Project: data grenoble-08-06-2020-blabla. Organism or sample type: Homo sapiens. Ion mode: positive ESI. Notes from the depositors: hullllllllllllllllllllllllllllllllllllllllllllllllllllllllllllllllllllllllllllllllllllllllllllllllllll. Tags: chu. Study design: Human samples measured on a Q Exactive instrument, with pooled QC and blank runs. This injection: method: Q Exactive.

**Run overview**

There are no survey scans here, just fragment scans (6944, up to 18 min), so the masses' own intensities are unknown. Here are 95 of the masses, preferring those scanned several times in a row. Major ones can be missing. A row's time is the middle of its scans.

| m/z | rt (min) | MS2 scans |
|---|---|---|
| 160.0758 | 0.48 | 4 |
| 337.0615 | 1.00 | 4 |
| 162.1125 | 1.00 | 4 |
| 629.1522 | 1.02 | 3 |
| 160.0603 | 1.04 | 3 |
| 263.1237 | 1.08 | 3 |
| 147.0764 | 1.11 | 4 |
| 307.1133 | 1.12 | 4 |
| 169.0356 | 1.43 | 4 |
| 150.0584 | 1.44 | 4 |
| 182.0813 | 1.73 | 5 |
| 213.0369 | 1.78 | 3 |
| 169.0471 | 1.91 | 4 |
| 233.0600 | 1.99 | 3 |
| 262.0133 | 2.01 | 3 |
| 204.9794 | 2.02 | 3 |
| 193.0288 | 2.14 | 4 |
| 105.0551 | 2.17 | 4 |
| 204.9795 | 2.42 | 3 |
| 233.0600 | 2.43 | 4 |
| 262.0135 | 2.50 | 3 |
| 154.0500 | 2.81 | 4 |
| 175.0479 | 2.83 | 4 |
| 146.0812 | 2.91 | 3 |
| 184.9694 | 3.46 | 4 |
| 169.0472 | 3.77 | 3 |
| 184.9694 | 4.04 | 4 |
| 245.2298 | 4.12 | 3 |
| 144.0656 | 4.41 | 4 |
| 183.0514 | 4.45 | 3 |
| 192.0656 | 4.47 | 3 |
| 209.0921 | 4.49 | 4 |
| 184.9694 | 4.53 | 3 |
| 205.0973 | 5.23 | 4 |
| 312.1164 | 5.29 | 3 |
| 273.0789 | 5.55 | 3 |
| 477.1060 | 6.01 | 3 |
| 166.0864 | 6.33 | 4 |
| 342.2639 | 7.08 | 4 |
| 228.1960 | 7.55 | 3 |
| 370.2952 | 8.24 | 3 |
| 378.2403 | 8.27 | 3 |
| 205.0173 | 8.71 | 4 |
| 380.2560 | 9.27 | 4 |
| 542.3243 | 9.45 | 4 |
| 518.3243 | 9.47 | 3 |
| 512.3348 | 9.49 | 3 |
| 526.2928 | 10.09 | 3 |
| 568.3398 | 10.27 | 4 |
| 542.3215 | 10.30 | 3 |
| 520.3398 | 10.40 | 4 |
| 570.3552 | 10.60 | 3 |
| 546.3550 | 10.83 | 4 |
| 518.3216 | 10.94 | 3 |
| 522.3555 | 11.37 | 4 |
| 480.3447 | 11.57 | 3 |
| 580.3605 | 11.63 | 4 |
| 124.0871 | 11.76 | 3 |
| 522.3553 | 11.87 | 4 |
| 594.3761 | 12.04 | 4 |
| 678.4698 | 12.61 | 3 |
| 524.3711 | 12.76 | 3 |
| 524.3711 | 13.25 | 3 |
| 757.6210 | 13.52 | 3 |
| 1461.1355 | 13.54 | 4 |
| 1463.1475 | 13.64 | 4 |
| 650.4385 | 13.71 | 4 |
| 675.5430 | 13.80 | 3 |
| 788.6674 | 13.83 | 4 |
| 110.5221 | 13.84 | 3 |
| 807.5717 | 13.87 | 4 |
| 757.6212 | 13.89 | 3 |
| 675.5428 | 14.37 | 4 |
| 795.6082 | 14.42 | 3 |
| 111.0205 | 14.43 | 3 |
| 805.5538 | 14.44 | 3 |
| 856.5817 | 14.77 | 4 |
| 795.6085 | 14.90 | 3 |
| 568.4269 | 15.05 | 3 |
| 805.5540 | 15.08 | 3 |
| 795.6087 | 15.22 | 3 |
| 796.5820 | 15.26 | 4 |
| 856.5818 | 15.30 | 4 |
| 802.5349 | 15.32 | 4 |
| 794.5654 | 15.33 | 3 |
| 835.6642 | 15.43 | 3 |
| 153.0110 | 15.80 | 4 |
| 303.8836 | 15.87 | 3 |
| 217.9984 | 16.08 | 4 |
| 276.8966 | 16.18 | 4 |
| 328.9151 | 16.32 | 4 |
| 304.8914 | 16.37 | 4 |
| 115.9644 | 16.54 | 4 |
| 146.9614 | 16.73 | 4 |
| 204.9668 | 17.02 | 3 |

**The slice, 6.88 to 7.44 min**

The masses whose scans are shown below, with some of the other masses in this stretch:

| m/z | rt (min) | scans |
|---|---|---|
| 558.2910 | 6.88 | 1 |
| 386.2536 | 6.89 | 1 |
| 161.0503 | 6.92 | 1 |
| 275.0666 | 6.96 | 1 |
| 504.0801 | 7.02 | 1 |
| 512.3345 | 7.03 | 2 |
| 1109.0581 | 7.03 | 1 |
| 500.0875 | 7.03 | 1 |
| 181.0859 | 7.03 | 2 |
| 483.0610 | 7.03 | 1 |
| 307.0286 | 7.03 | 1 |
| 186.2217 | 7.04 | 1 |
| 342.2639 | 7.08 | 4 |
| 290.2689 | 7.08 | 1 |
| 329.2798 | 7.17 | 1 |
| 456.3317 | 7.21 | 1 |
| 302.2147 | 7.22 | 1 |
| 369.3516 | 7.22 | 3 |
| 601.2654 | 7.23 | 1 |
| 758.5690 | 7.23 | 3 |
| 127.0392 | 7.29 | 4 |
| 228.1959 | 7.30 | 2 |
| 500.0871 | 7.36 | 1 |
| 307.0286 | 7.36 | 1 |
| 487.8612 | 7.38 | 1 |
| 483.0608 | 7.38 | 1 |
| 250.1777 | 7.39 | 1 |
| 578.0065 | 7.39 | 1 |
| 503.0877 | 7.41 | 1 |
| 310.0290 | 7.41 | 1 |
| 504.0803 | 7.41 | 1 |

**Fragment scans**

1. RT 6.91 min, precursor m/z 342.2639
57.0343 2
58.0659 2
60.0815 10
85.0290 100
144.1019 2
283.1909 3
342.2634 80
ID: CAR 12:1, C19H35NO4, [M+H]+; acylcarnitine by its class-specific fragments.
Peak formulas, by exact mass:
60.0815 C3H10N+
85.0290 C4H5O2+
342.2634 C19H36NO4+ (precursor)

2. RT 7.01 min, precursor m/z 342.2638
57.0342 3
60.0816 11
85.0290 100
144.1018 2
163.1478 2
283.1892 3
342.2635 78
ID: C19H36NO4, [M]+: CAR 12:1 or an isomer (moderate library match).
Peak formulas, by exact mass:
60.0816 C3H10N+
85.0290 C4H5O2+
144.1018 C7H14NO2+
163.1478 C12H19+
342.2635 C19H36NO4+ (precursor)

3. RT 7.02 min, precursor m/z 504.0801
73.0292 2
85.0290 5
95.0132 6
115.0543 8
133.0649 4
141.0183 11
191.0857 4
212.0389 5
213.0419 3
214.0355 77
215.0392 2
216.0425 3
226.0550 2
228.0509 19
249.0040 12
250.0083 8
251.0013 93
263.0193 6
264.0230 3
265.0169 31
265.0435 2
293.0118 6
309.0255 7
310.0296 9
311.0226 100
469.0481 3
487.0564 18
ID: Precursor ion composition C19H22NO13S+; no structure assigned.
Peak formulas, by exact mass:
85.0290 C4H5O2+
95.0132 C5H3O2+
115.0543 C9H7+
141.0183 C6H5O4+
191.0857 C15H11+
212.0389 C9H10NO3S+
214.0355 C8H8NO6+
228.0509 C9H10NO6+
251.0013 C11H7O5S+
263.0193 C12H7O7+
265.0169 C12H9O5S+
293.0118 C13H9O6S+
309.0255 C13H9O9+
311.0226 C13H11O7S+
487.0564 C19H19O13S+ loss of NH3

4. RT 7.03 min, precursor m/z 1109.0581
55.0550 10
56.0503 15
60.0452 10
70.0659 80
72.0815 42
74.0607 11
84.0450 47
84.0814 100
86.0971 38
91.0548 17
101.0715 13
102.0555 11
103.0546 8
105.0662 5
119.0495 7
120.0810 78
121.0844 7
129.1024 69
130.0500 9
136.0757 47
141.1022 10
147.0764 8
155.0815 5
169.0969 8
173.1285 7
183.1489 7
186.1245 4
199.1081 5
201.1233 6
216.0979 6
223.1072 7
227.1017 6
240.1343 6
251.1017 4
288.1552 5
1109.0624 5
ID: Fragments with one fitting formula: 147.0764 C5H11N2O3+, 136.0757 C8H10NO+, 130.0500 C5H8NO3+, 129.1024 C6H13N2O+, 120.0810 C8H10N+, 103.0546 C8H7+, 102.0555 C4H8NO2+, 101.0715 C4H9N2O+, 91.0548 C7H7+, 86.0971 C5H12N+, 84.0814 C5H10N+, 84.0450 C4H6NO+, 74.0607 C3H8NO+, 72.0815 C4H10N+, 70.0659 C4H8N+. Possible markers: 136.0757 (tyrosine immonium), 120.0810 (phenylalanine immonium), 91.0548 (benzyl or tropylium).

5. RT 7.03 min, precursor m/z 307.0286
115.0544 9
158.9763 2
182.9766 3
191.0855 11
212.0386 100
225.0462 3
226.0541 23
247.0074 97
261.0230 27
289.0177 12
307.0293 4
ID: C16H13Cl2O2+; most likely C16H12Cl2O2 as [M+H]+. No structure assigned.
Peak formulas, by exact mass:
115.0544 C9H7+
191.0855 C15H11+
212.0386 C14H9Cl+•
247.0074 C14H9Cl2+ loss of C2H4O2
307.0293 C16H13Cl2O2+ (precursor)

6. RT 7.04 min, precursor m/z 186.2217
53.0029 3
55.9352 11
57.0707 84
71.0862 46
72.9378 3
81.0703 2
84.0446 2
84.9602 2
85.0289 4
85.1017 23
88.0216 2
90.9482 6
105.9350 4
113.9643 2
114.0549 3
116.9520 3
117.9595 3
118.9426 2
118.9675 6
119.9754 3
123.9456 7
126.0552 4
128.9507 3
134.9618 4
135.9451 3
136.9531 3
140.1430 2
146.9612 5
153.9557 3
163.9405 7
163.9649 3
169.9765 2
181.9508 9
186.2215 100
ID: Composition C12H28N+; not identified further. Likely class: Organonitrogen compounds.
Peak formulas, by exact mass:
57.0707 C4H9+
71.0862 C5H11+
85.1017 C6H13+
186.2215 C12H28N+ (precursor)

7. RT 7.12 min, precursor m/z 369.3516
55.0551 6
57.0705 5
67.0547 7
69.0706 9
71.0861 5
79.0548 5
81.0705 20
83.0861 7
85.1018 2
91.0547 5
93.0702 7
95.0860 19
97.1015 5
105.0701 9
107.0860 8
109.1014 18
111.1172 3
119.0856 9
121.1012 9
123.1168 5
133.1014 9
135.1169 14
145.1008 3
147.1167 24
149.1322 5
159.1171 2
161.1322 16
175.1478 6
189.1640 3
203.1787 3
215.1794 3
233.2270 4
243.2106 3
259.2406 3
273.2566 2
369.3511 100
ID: Composition C27H45+; not identified further.
Structure candidates, most likely first:
Cholestan-3-One, CC(C)CCCC(C)C1CCC2C3CCC4CC(=O)CCC4(C)C3CCC12C as [M+H-H2O]+ 0.18
5-beta-cholestan-3-beta,6-beta-diol, CC(C)CCCC(C)C1CCC2C3CC(O)C4CC(O)CCC4(C)C3CCC12C as [M+H-2H2O]+ 0.07
5beta-cholestane-3alpha,7alpha-diol, CC(C)CCCC(C)C1CCC2C3C(O)CC4CC(O)CCC4(C)C3CCC12C as [M+H-2H2O]+ 0.06
5alpha-Hydroxycholesterol, CC(C)CCCC(C)C1CCC2C3CCC4(O)CC(O)CCC4(C)C3CCC12C as [M+H-2H2O]+ 0.06
CC(C)CCCC(C)C1CCC2C3CCC4CC(O)CC(O)C4(C)C3CCC12C as [M+H-2H2O]+ 0.05
something else 0.58
Peak formulas, by exact mass:
55.0551 C4H7+
57.0705 C4H9+
67.0547 C5H7+
69.0706 C5H9+
71.0861 C5H11+
79.0548 C6H7+
81.0705 C6H9+
83.0861 C6H11+
85.1018 C6H13+
91.0547 C7H7+
93.0702 C7H9+
95.0860 C7H11+
97.1015 C7H13+
105.0701 C8H9+
107.0860 C8H11+
109.1014 C8H13+
111.1172 C8H15+
119.0856 C9H11+
121.1012 C9H13+
123.1168 C9H15+
133.1014 C10H13+
135.1169 C10H15+
145.1008 C11H13+
147.1167 C11H15+
149.1322 C11H17+
159.1171 C12H15+
161.1322 C12H17+
175.1478 C13H19+
189.1640 C14H21+
215.1794 C16H23+
233.2270 C17H29+
243.2106 C18H27+
369.3511 C27H45+ (precursor)

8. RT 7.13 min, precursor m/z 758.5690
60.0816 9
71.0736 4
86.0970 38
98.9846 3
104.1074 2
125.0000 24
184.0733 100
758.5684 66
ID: phosphatidylcholine; PC 34:2; C42H80NO8P; [M+H]+.
Peak formulas, by exact mass:
60.0816 C3H10N+
86.0970 C5H12N+
125.0000 C2H6O4P+
184.0733 C5H15NO4P+
758.5684 C42H81NO8P+ (precursor)

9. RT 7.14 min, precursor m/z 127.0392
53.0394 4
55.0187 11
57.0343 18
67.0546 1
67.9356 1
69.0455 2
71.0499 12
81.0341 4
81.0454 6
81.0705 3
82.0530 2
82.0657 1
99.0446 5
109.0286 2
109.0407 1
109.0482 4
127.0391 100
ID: Composition C6H7O3+; not identified further.
Peak formulas, by exact mass:
53.0394 C4H5+ loss of C2H2O3
55.0187 C3H3O+ loss of C3H4O2
57.0343 C3H5O+ loss of C3H2O2
71.0499 C4H7O+ loss of C2O2
81.0341 C5H5O+ loss of CH2O2
99.0446 C5H7O2+ loss of CO
109.0286 C6H5O2+ loss of H2O
127.0391 C6H7O3+ (precursor)

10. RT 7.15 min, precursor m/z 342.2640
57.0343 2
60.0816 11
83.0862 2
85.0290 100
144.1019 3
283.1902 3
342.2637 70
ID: Level 3: CAR 12:1 | C19H35NO4 | [M+H]+. The chain is known only by its carbons and double bonds.
Peak formulas, by exact mass:
60.0816 C3H10N+
85.0290 C4H5O2+
342.2637 C19H36NO4+ (precursor)

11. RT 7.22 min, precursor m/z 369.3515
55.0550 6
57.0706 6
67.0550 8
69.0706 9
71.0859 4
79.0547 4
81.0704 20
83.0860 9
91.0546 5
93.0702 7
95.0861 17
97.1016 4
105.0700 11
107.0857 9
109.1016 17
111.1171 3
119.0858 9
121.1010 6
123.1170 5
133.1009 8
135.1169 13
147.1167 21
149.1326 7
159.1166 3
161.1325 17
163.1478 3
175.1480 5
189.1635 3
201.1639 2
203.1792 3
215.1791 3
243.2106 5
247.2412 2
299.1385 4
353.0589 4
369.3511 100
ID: Composition C27H45+; not identified further.
Structure candidates, most likely first:
Cholestan-3-One, CC(C)CCCC(C)C1CCC2C3CCC4CC(=O)CCC4(C)C3CCC12C as [M+H-H2O]+ 0.18
5-beta-cholestan-3-beta,6-beta-diol, CC(C)CCCC(C)C1CCC2C3CC(O)C4CC(O)CCC4(C)C3CCC12C as [M+H-2H2O]+ 0.07
5beta-cholestane-3alpha,7alpha-diol, CC(C)CCCC(C)C1CCC2C3C(O)CC4CC(O)CCC4(C)C3CCC12C as [M+H-2H2O]+ 0.06
5alpha-Hydroxycholesterol, CC(C)CCCC(C)C1CCC2C3CCC4(O)CC(O)CCC4(C)C3CCC12C as [M+H-2H2O]+ 0.06
CC(C)CCCC(C)C1CCC2C3CCC4CC(O)CC(O)C4(C)C3CCC12C as [M+H-2H2O]+ 0.05
something else 0.58
Peak formulas, by exact mass:
55.0550 C4H7+
57.0706 C4H9+
67.0550 C5H7+
69.0706 C5H9+
71.0859 C5H11+
79.0547 C6H7+
81.0704 C6H9+
83.0860 C6H11+
91.0546 C7H7+
93.0702 C7H9+
95.0861 C7H11+
97.1016 C7H13+
105.0700 C8H9+
107.0857 C8H11+
109.1016 C8H13+
111.1171 C8H15+
119.0858 C9H11+
121.1010 C9H13+
123.1170 C9H15+
133.1009 C10H13+
135.1169 C10H15+
147.1167 C11H15+
149.1326 C11H17+
159.1166 C12H15+
161.1325 C12H17+
163.1478 C12H19+
175.1480 C13H19+
189.1635 C14H21+
201.1639 C15H21+
203.1792 C15H23+
243.2106 C18H27+
369.3511 C27H45+ (precursor)

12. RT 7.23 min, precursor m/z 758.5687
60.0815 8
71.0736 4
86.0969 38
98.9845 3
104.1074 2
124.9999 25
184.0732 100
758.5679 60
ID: [M+H]+ of PC 34:2, C42H80NO8P (rule-based lipid annotation).
Peak formulas, by exact mass:
60.0815 C3H10N+
86.0969 C5H12N+
124.9999 C2H6O4P+
184.0732 C5H15NO4P+
758.5679 C42H81NO8P+ (precursor)

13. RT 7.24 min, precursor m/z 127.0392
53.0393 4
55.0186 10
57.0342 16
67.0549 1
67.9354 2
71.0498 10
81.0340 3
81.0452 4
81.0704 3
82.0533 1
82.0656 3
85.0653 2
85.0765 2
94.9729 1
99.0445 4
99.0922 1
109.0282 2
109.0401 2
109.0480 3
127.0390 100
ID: Composition C6H7O3+; not identified further.
Peak formulas, by exact mass:
53.0393 C4H5+ loss of C2H2O3
55.0186 C3H3O+ loss of C3H4O2
57.0342 C3H5O+ loss of C3H2O2
71.0498 C4H7O+ loss of C2O2
81.0340 C5H5O+ loss of CH2O2
99.0445 C5H7O2+ loss of CO
109.0282 C6H5O2+ loss of H2O
127.0390 C6H7O3+ (precursor)

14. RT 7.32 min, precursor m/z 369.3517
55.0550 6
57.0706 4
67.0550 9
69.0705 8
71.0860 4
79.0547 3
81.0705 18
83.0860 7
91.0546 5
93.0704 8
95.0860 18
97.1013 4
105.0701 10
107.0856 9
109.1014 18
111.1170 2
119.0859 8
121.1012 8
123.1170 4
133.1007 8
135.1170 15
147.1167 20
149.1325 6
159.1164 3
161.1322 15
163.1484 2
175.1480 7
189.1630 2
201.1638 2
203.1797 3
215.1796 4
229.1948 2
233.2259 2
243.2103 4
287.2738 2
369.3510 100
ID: Composition C27H45+; not identified further.
Structure candidates, most likely first:
Cholestan-3-One, CC(C)CCCC(C)C1CCC2C3CCC4CC(=O)CCC4(C)C3CCC12C as [M+H-H2O]+ 0.18
5-beta-cholestan-3-beta,6-beta-diol, CC(C)CCCC(C)C1CCC2C3CC(O)C4CC(O)CCC4(C)C3CCC12C as [M+H-2H2O]+ 0.07
5beta-cholestane-3alpha,7alpha-diol, CC(C)CCCC(C)C1CCC2C3C(O)CC4CC(O)CCC4(C)C3CCC12C as [M+H-2H2O]+ 0.06
5alpha-Hydroxycholesterol, CC(C)CCCC(C)C1CCC2C3CCC4(O)CC(O)CCC4(C)C3CCC12C as [M+H-2H2O]+ 0.06
CC(C)CCCC(C)C1CCC2C3CCC4CC(O)CC(O)C4(C)C3CCC12C as [M+H-2H2O]+ 0.05
something else 0.58
Peak formulas, by exact mass:
55.0550 C4H7+
57.0706 C4H9+
67.0550 C5H7+
69.0705 C5H9+
71.0860 C5H11+
79.0547 C6H7+
81.0705 C6H9+
83.0860 C6H11+
91.0546 C7H7+
93.0704 C7H9+
95.0860 C7H11+
97.1013 C7H13+
105.0701 C8H9+
107.0856 C8H11+
109.1014 C8H13+
111.1170 C8H15+
119.0859 C9H11+
121.1012 C9H13+
123.1170 C9H15+
133.1007 C10H13+
135.1170 C10H15+
147.1167 C11H15+
149.1325 C11H17+
159.1164 C12H15+
161.1322 C12H17+
163.1484 C12H19+
175.1480 C13H19+
201.1638 C15H21+
203.1797 C15H23+
215.1796 C16H23+
287.2738 C21H35+ loss of C6H10
369.3510 C27H45+ (precursor)

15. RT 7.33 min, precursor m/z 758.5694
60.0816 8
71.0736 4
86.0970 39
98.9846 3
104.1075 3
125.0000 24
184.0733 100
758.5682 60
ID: phosphatidylcholine; PC 34:2; C42H80NO8P; [M+H]+. Only the total of carbons and double bonds is known.
Peak formulas, by exact mass:
60.0816 C3H10N+
86.0970 C5H12N+
125.0000 C2H6O4P+
184.0733 C5H15NO4P+
758.5682 C42H81NO8P+ (precursor)

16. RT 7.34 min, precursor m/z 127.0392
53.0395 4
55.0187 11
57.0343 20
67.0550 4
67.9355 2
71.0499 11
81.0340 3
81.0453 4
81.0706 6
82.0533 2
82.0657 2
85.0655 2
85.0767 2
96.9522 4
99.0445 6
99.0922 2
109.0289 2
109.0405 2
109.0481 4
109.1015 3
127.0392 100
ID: Composition C6H7O3+; not identified further.
Peak formulas, by exact mass:
53.0395 C4H5+ loss of C2H2O3
55.0187 C3H3O+ loss of C3H4O2
57.0343 C3H5O+ loss of C3H2O2
71.0499 C4H7O+ loss of C2O2
81.0340 C5H5O+ loss of CH2O2
99.0445 C5H7O2+ loss of CO
109.0289 C6H5O2+ loss of H2O
127.0392 C6H7O3+ (precursor)

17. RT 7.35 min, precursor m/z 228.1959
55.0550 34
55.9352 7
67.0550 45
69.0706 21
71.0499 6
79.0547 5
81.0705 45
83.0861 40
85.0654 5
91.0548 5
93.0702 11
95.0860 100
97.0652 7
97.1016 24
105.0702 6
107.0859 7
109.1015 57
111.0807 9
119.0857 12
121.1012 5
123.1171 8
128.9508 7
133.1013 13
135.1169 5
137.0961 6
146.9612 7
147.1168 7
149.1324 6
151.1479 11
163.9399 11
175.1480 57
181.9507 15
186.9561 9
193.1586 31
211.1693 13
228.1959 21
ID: Composition C13H26NO2+; not identified further.
Peak formulas, by exact mass:
55.0550 C4H7+
67.0550 C5H7+
69.0706 C5H9+
71.0499 C4H7O+
79.0547 C6H7+
81.0705 C6H9+
83.0861 C6H11+
85.0654 C5H9O+
91.0548 C7H7+
93.0702 C7H9+
95.0860 C7H11+
97.0652 C6H9O+
97.1016 C7H13+
105.0702 C8H9+
107.0859 C8H11+
109.1015 C8H13+
111.0807 C7H11O+
119.0857 C9H11+
121.1012 C9H13+
123.1171 C9H15+
133.1013 C10H13+
135.1169 C10H15+
147.1168 C11H15+
149.1324 C11H17+
151.1479 C11H19+ loss of C2H7NO2
175.1480 C13H19+ loss of 2 H2O + NH3
193.1586 C13H21O+ loss of H2O + NH3
211.1693 C13H23O2+ loss of NH3
228.1959 C13H26NO2+ (precursor)

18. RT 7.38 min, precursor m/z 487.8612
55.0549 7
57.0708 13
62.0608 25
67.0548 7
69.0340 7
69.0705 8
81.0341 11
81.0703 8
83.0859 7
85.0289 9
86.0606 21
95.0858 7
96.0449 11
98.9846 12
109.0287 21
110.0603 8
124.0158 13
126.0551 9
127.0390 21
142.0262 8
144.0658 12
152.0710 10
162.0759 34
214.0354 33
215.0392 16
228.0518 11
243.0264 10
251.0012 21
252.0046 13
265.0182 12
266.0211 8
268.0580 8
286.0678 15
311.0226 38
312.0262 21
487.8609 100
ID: Fragments with one fitting formula: 152.0710 C8H10NO2+, 144.0658 C6H10NO3+, 127.0390 C6H7O3+, 126.0551 C6H8NO2+, 110.0603 C6H8NO+, 109.0287 C6H5O2+, 96.0449 C5H6NO+, 95.0858 C7H11+, 86.0606 C4H8NO+, 85.0289 C4H5O2+, 83.0859 C6H11+, 81.0703 C6H9+, 81.0341 C5H5O+, 69.0705 C5H9+, 69.0340 C4H5O+, 67.0548 C5H7+, 55.0549 C4H7+.

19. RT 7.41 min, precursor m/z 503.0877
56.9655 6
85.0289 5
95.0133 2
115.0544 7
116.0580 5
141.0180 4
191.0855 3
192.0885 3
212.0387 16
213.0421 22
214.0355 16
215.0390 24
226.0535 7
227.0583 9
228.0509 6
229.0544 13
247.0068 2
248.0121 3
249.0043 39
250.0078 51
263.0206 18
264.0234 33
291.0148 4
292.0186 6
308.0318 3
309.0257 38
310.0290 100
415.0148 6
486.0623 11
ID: Losses from the precursor: NH3 to 486.0623. Fragments with one fitting formula: 115.0544 C9H7+. Ranked ion formulas (unconfirmed): C21H19N4O9S+, score 0.11.

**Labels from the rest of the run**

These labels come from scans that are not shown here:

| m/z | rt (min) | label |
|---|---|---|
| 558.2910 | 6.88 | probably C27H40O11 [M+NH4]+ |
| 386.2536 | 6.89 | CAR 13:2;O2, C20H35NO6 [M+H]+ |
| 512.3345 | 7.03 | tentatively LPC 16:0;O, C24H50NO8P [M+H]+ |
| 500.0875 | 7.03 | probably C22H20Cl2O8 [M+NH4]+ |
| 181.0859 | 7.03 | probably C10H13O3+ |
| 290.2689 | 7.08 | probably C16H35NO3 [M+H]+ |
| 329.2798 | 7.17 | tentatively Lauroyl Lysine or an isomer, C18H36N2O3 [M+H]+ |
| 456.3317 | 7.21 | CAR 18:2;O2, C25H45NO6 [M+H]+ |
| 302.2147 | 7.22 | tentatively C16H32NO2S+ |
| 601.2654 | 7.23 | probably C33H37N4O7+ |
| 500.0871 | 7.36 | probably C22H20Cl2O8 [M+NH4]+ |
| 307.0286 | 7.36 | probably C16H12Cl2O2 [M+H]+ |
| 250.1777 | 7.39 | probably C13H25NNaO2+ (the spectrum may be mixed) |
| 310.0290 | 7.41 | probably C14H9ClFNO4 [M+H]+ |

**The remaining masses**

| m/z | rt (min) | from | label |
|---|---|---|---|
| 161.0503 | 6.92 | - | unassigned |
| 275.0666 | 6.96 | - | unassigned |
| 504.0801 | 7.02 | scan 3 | C19H22NO13S+ |
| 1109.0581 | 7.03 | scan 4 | unassigned |
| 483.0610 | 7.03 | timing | probably [M+H]+ of the molecule that gives 500.0875 (C22H20Cl2O8) |
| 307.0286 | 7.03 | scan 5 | probably C16H12Cl2O2 [M+H]+ |
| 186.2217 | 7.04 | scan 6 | C12H28N+ |
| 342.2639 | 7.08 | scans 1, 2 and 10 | CAR 12:1, C19H35NO4 [M+H]+ |
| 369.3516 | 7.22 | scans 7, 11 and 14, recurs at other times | C27H45+ (perhaps background, or a peak's tail) |
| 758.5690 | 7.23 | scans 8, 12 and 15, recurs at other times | PC 34:2, C42H80NO8P [M+H]+ (perhaps background, or a peak's tail) |
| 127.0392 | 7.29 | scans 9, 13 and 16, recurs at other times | C6H7O3+ (perhaps background, or a peak's tail) |
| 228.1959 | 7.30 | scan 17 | C13H26NO2+ |
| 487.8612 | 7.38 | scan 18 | unassigned |
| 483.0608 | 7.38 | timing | probably [M+H]+ of the molecule that gives 500.0871 (C22H20Cl2O8) |
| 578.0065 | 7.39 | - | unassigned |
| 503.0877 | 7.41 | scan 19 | unassigned |
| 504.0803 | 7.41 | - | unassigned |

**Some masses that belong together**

- At 7.03 min, 2 masses probably come from one molecule, C22H20Cl2O8: 500.0875 [M+NH4]+ and 483.0610 [M+H]+.
- At 7.36 min, 2 masses probably come from one molecule, C22H20Cl2O8: 500.0871 [M+NH4]+ and 483.0608 [M+H]+.